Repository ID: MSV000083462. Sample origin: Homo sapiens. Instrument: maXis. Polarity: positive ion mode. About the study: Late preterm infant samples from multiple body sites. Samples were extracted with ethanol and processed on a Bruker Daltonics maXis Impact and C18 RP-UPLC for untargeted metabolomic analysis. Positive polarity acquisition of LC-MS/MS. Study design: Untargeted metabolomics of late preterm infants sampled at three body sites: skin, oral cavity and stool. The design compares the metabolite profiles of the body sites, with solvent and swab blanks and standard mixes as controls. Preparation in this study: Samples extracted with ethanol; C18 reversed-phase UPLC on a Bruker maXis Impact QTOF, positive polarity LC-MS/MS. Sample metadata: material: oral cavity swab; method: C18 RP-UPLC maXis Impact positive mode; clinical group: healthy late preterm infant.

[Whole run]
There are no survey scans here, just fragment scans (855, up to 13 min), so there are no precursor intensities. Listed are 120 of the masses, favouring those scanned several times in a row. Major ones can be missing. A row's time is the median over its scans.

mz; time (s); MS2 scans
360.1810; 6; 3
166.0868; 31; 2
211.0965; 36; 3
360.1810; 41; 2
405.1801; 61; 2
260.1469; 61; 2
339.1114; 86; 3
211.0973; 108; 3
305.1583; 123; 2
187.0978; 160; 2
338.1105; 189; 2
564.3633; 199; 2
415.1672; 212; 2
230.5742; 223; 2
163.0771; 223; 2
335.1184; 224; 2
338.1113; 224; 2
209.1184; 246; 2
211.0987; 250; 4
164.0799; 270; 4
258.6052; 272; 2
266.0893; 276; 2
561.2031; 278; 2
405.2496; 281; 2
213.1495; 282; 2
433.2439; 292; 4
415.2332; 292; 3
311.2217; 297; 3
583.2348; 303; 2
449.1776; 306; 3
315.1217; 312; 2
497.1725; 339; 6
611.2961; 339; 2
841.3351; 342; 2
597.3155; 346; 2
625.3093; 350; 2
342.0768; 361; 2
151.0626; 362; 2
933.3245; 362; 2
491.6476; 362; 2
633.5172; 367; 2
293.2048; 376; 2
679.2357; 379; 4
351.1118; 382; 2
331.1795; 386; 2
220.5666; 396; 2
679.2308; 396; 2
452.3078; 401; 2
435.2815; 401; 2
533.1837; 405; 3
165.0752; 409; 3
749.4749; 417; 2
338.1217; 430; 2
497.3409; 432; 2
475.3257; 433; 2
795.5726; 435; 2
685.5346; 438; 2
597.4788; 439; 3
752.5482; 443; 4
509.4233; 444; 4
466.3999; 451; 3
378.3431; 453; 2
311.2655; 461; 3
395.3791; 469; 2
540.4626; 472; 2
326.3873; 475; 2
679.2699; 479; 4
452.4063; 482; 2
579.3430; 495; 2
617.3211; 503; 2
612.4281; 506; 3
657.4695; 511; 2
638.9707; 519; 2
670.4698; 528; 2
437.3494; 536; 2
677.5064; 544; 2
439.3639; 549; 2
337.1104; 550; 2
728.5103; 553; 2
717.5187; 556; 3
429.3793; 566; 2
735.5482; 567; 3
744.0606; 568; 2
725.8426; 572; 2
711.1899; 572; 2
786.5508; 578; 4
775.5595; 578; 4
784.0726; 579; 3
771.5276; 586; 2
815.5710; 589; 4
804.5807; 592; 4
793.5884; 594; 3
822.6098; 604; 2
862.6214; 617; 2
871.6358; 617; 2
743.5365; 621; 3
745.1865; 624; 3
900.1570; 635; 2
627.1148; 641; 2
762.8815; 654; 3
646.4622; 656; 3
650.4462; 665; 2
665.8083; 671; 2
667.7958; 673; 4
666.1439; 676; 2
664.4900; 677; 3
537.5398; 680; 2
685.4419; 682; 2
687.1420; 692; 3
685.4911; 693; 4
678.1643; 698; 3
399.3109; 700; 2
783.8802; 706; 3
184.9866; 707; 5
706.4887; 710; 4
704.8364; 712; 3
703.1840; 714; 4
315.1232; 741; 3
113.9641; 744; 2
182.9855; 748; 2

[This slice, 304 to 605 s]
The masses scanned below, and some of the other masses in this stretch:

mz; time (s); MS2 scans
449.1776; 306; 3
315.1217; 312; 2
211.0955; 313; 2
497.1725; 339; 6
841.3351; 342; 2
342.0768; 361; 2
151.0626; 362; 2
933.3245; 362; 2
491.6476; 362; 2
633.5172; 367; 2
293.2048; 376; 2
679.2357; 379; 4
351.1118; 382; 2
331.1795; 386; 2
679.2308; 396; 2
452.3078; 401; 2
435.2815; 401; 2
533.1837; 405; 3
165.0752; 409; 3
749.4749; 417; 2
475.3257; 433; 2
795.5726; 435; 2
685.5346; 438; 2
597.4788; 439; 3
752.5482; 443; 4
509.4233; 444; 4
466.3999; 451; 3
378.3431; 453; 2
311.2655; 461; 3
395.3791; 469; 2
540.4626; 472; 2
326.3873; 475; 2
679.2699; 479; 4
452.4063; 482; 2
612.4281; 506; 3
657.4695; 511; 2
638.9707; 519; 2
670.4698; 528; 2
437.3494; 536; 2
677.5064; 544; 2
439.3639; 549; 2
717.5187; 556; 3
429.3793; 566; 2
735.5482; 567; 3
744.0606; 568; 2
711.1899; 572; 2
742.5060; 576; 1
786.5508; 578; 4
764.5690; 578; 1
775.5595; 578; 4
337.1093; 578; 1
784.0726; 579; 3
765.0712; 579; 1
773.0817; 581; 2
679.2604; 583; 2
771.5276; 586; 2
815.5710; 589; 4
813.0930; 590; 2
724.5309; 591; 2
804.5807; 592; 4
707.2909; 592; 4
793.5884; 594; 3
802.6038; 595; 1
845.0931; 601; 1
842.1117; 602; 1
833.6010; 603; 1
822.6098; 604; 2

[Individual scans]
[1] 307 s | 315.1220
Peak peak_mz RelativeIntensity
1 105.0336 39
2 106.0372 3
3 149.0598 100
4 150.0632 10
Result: [M+H]+ of C18H18O5, probably Diethylene glycol dibenzoate, O=C(OCCOCCOC(=O)c1ccccc1)c1ccccc1. A better scan would help confirm this. Confidence 0.82.
Annotated peaks:
- m/z 105.0336 C7H5O+ benzoyl
- m/z 149.0598 C9H9O2+ (piece *CCOC(=O)c1ccccc1)
Structure candidates for C18H18O5 [M+H]+, most likely first:
- Diethylene glycol dibenzoate, O=C(OCCOCCOC(=O)c1ccccc1)c1ccccc1: 0.82
- other: 0.18

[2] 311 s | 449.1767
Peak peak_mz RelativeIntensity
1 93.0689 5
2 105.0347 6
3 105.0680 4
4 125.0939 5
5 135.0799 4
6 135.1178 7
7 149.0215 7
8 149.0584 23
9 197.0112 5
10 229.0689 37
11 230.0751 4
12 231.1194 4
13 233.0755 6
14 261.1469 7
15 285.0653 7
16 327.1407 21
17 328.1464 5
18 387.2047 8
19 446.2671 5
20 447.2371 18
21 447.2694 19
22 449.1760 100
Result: Best ion formula, uncertain: C21H30NaO9+. A better scan would help confirm this. Confidence 0.83.
Annotated peaks:
- m/z 105.0347 C7H5O+
- m/z 125.0939 C6H14NaO+
- m/z 135.1178 C10H15+
- m/z 149.0215 C6H6NaO3+
- m/z 149.0584 C7H10NaO2+
- m/z 197.0112 C8H5O6+
- m/z 229.0689 C8H14NaO6+
- m/z 285.0653 C12H13O8+
- m/z 327.1407 C14H24NaO7+
- m/z 449.1760 C21H30NaO9+ precursor

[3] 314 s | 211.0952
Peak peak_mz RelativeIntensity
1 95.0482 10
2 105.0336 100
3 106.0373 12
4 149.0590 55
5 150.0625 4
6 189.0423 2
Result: [M+H]+ of C11H14O4, probably 2-(2-Hydroxyethoxy)ethyl benzoate, O=C(OCCOCCO)c1ccccc1. Confidence 0.75. Class: Benzene and substituted derivatives.
Annotated peaks:
- m/z 95.0482 C6H7O+
- m/z 105.0336 C7H5O+ benzoyl
- m/z 149.0590 C9H9O2+ (piece *CCOC(=O)c1ccccc1)
Structure candidates for C11H14O4 [M+H]+, most likely first:
- 2-(2-Hydroxyethoxy)ethyl benzoate, O=C(OCCOCCO)c1ccccc1: 0.75
- other: 0.25

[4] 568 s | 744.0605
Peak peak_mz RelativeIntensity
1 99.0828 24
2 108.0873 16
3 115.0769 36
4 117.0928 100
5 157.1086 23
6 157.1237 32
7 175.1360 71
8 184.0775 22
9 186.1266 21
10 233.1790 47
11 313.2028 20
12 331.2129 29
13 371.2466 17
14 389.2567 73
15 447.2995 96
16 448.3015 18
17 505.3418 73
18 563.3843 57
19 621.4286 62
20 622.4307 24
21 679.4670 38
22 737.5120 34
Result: Low-mass fragments fit 99.0828 C6H11O+.

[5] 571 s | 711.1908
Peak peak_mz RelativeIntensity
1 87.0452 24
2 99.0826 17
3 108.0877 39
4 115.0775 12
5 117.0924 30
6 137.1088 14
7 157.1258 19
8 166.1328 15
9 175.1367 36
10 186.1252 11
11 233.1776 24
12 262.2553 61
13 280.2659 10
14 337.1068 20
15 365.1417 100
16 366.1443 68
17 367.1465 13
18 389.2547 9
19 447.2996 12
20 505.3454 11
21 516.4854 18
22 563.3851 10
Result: Low-mass fragments fit 137.1088 C8H13N2+, 99.0826 C6H11O+, 87.0452 C4H7O2+.

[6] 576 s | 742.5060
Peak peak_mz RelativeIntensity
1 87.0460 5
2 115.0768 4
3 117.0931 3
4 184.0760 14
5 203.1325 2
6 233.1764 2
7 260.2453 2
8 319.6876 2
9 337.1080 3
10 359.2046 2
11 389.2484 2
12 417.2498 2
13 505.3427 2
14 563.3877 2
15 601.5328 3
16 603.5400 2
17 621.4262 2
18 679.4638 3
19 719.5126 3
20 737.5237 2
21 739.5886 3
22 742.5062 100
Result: Low-mass fragments fit 87.0460 C4H7O2+. Ranked ion formulas (unconfirmed): C40H72NO11+, score 0.10.

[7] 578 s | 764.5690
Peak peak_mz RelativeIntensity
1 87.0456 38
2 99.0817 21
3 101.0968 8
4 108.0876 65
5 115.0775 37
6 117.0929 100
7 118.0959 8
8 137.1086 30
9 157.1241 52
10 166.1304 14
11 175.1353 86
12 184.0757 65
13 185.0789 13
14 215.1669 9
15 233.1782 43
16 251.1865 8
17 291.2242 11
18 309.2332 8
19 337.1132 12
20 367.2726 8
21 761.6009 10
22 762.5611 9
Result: Low-mass fragments fit 137.1086 C8H13N2+, 87.0456 C4H7O2+.

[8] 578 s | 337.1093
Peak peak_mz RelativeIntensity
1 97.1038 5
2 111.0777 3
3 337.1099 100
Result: Best ion formula, uncertain: C18H18NaO5+. A better scan would help confirm this.

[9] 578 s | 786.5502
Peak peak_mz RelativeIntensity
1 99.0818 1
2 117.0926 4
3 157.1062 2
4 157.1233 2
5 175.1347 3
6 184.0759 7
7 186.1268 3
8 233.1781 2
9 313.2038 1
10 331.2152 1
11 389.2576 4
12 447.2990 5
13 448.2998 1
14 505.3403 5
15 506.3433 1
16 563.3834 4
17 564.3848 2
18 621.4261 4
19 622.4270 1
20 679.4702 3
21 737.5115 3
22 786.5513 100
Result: Best ion formula, uncertain: C44H78NNaO7P+. This ion alone may not settle the call. Confidence 0.71.
Annotated peaks:
- m/z 99.0818 C6H11O+
- m/z 117.0926 C6H13O2+
- m/z 157.1233 C9H17O2+
- m/z 175.1347 C9H19O3+
- m/z 233.1781 C12H25O4+
- m/z 447.2990 C25H45NaO3P+
- m/z 786.5513 C44H78NNaO7P+ precursor

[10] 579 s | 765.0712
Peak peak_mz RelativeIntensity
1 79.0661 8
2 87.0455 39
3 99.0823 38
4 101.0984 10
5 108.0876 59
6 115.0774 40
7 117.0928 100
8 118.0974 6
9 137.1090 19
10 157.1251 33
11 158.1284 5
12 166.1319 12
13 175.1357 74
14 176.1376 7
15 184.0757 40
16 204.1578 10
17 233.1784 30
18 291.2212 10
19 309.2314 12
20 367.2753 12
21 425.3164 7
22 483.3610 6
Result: Low-mass fragments fit 157.1251 C9H17O2+, 137.1090 C8H13N2+, 101.0984 C6H13O+, 87.0455 C4H7O2+.

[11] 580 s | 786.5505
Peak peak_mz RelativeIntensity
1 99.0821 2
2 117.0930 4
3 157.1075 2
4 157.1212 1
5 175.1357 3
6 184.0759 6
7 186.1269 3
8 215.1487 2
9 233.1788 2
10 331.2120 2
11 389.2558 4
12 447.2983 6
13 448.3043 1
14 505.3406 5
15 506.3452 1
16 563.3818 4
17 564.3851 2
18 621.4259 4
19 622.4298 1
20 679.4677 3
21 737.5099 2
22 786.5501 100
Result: Best ion formula, uncertain: C44H78NNaO7P+. This ion alone may not settle the call.

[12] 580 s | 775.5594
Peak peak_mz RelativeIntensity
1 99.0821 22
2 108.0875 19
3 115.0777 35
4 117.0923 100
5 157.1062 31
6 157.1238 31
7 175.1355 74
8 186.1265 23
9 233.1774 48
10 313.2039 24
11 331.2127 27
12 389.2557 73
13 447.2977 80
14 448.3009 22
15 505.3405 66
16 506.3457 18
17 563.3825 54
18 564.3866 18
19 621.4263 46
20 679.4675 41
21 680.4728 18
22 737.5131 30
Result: Low-mass fragments fit 115.0777 C6H11O2+.

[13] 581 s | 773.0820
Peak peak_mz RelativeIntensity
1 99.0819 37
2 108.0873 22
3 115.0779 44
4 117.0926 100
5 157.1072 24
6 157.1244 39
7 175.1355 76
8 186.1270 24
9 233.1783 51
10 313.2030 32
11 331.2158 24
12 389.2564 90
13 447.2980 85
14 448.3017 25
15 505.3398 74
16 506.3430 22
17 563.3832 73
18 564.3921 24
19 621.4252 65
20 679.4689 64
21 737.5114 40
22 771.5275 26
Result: Unknown.

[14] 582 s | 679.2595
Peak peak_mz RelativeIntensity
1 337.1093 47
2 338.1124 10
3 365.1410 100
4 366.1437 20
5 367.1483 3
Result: Ranked ion formulas (unconfirmed): C33H43O15+, score 0.42; C31H44NaO15+, score 0.10.

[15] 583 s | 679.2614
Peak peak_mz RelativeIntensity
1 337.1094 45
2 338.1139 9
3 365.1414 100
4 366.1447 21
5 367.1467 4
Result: Ranked ion formulas (unconfirmed): C33H43O15+, score 0.46.

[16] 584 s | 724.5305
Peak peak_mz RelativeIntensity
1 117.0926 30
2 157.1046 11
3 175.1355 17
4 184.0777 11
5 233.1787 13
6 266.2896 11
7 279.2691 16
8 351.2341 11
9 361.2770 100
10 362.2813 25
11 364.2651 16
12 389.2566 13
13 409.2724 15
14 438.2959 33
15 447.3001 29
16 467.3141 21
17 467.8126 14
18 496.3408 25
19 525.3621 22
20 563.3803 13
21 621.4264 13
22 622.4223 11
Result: Best ion formula, uncertain: C41H75NO7P+. Confidence 0.80. Class: Glycerophospholipids. A better scan would help confirm this.
Annotated peaks:
- m/z 117.0926 C6H13O2+
- m/z 175.1355 C9H19O3+
- m/z 184.0777 C12H10NO+
- m/z 279.2691 C19H35O+
- m/z 361.2770 C23H37O3+
- m/z 409.2724 C20H42O6P+
- m/z 438.2959 C21H45NO6P+
- m/z 467.3141 C23H48O7P+
- m/z 496.3408 C24H51NO7P+
- m/z 621.4264 C36H62O6P+
- m/z 622.4223 C35H61NO6P+

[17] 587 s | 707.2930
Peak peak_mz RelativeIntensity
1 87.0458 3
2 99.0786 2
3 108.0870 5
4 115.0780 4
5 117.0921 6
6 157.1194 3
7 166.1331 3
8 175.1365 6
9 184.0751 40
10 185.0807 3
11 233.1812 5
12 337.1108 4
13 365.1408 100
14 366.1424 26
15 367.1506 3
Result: Not annotated.

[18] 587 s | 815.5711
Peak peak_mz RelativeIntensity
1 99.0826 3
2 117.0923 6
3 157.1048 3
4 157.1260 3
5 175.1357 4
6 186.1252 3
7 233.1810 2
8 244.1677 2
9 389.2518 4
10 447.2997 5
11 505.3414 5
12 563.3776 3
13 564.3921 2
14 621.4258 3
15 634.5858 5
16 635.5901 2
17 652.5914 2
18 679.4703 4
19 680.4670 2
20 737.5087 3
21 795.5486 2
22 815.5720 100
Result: Low-mass fragments fit 99.0826 C6H11O+.

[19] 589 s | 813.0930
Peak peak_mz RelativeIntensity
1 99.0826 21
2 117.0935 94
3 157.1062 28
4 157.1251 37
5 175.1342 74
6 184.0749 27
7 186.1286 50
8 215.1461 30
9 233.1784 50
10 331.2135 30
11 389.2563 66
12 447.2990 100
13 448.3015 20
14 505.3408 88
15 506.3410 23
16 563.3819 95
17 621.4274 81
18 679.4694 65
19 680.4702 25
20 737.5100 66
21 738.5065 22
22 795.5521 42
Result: Low-mass fragments fit 117.0935 C6H13O2+, 99.0826 C6H11O+.

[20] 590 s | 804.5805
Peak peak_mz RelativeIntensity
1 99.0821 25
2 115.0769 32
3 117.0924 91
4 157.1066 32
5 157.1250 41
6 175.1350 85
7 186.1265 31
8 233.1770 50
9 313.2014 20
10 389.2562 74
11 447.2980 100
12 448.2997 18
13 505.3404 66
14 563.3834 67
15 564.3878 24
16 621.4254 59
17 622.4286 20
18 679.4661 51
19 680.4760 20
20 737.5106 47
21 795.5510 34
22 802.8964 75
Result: Low-mass fragments fit 157.1250 C9H17O2+.

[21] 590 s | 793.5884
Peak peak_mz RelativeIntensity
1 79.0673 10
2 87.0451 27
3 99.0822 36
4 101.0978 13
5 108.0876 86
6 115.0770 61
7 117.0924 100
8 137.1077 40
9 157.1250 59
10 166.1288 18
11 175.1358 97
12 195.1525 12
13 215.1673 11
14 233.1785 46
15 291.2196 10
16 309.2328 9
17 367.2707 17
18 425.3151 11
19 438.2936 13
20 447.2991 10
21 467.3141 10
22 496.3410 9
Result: Low-mass fragments fit 157.1250 C9H17O2+, 87.0451 C4H7O2+.

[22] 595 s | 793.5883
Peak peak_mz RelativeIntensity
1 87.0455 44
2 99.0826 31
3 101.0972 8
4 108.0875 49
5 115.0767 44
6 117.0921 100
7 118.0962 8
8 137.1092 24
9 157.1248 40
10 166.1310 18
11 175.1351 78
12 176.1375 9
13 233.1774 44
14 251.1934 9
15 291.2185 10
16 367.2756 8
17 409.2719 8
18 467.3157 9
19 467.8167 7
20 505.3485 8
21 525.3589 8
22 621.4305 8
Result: Low-mass fragments fit 157.1248 C9H17O2+, 137.1092 C8H13N2+, 99.0826 C6H11O+, 87.0455 C4H7O2+.

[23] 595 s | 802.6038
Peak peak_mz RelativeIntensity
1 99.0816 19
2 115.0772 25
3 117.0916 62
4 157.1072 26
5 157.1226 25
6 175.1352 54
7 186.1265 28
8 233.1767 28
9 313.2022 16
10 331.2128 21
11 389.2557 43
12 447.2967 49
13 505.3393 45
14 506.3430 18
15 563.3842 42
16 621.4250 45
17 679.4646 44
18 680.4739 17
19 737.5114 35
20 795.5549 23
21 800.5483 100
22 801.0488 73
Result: Unassigned.

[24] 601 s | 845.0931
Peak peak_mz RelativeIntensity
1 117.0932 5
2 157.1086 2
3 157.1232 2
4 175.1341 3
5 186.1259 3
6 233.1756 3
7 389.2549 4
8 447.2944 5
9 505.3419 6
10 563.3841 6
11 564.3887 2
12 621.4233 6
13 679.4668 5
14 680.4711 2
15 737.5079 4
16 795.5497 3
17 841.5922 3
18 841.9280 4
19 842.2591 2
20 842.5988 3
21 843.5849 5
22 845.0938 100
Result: Low-mass fragments fit 117.0932 C6H13O2+.

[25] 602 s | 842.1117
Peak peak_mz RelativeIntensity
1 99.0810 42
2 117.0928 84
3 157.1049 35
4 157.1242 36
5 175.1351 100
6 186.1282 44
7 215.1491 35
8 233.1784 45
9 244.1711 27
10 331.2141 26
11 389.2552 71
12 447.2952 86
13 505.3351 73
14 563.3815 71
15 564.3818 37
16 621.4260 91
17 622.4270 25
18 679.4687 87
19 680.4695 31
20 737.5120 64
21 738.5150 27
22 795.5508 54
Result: Not annotated.

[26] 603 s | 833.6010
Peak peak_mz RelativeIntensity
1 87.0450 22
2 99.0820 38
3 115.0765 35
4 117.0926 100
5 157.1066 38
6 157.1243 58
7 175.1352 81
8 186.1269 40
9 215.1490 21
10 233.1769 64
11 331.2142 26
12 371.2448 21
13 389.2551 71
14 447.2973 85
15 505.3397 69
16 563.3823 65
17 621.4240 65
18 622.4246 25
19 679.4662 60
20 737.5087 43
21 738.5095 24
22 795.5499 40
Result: Low-mass fragments fit 87.0450 C4H7O2+.

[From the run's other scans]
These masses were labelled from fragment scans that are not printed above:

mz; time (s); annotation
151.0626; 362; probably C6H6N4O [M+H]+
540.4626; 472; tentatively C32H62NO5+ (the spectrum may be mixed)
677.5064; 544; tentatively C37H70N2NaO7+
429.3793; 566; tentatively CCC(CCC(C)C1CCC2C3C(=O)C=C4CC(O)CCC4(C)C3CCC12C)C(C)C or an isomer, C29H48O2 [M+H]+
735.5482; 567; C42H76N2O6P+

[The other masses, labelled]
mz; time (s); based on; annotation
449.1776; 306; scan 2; tentatively C21H30NaO9+
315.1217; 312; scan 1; likely Diethylene glycol dibenzoate, C18H18O5 [M+H]+, usually a lab contaminant
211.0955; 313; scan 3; likely 2-(2-Hydroxyethoxy)ethyl benzoate, C11H14O4 [M+H]+, usually a lab contaminant
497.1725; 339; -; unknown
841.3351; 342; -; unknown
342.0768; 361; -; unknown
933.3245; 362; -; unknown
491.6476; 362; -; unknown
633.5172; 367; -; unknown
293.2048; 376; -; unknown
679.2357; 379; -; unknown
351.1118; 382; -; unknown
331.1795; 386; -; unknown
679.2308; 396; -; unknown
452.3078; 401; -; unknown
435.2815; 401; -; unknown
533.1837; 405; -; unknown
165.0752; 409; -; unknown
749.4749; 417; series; likely an ethoxylated polymer, in a series with steps of C2H4O
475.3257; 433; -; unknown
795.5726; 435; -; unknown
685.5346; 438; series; likely an ethoxylated polymer, in a series with steps of C2H4O
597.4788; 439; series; likely an ethoxylated polymer, in a series with steps of C2H4O
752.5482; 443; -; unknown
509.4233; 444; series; likely an ethoxylated polymer, in a series with steps of C2H4O
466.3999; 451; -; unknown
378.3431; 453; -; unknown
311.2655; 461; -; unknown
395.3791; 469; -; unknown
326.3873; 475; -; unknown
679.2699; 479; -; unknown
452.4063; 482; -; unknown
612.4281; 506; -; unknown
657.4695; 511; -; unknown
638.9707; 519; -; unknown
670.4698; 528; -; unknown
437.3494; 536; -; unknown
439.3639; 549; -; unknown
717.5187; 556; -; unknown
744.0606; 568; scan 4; unknown
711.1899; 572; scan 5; unknown
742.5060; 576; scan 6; unknown
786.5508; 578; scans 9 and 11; tentatively C44H78NNaO7P+
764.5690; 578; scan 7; unknown
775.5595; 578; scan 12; unknown
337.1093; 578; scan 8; tentatively C18H18NaO5+
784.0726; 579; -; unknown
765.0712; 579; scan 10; unknown
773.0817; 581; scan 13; unknown
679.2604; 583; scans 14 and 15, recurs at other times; unknown (perhaps background, or a peak's tail)
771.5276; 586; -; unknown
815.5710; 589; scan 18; unknown
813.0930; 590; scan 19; unknown
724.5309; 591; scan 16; tentatively C41H75NO7P+
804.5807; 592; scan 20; unknown
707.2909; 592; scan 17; unknown
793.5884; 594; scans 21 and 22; unknown
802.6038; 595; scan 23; unknown
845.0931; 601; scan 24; unknown
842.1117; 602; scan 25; unknown
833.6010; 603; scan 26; unknown
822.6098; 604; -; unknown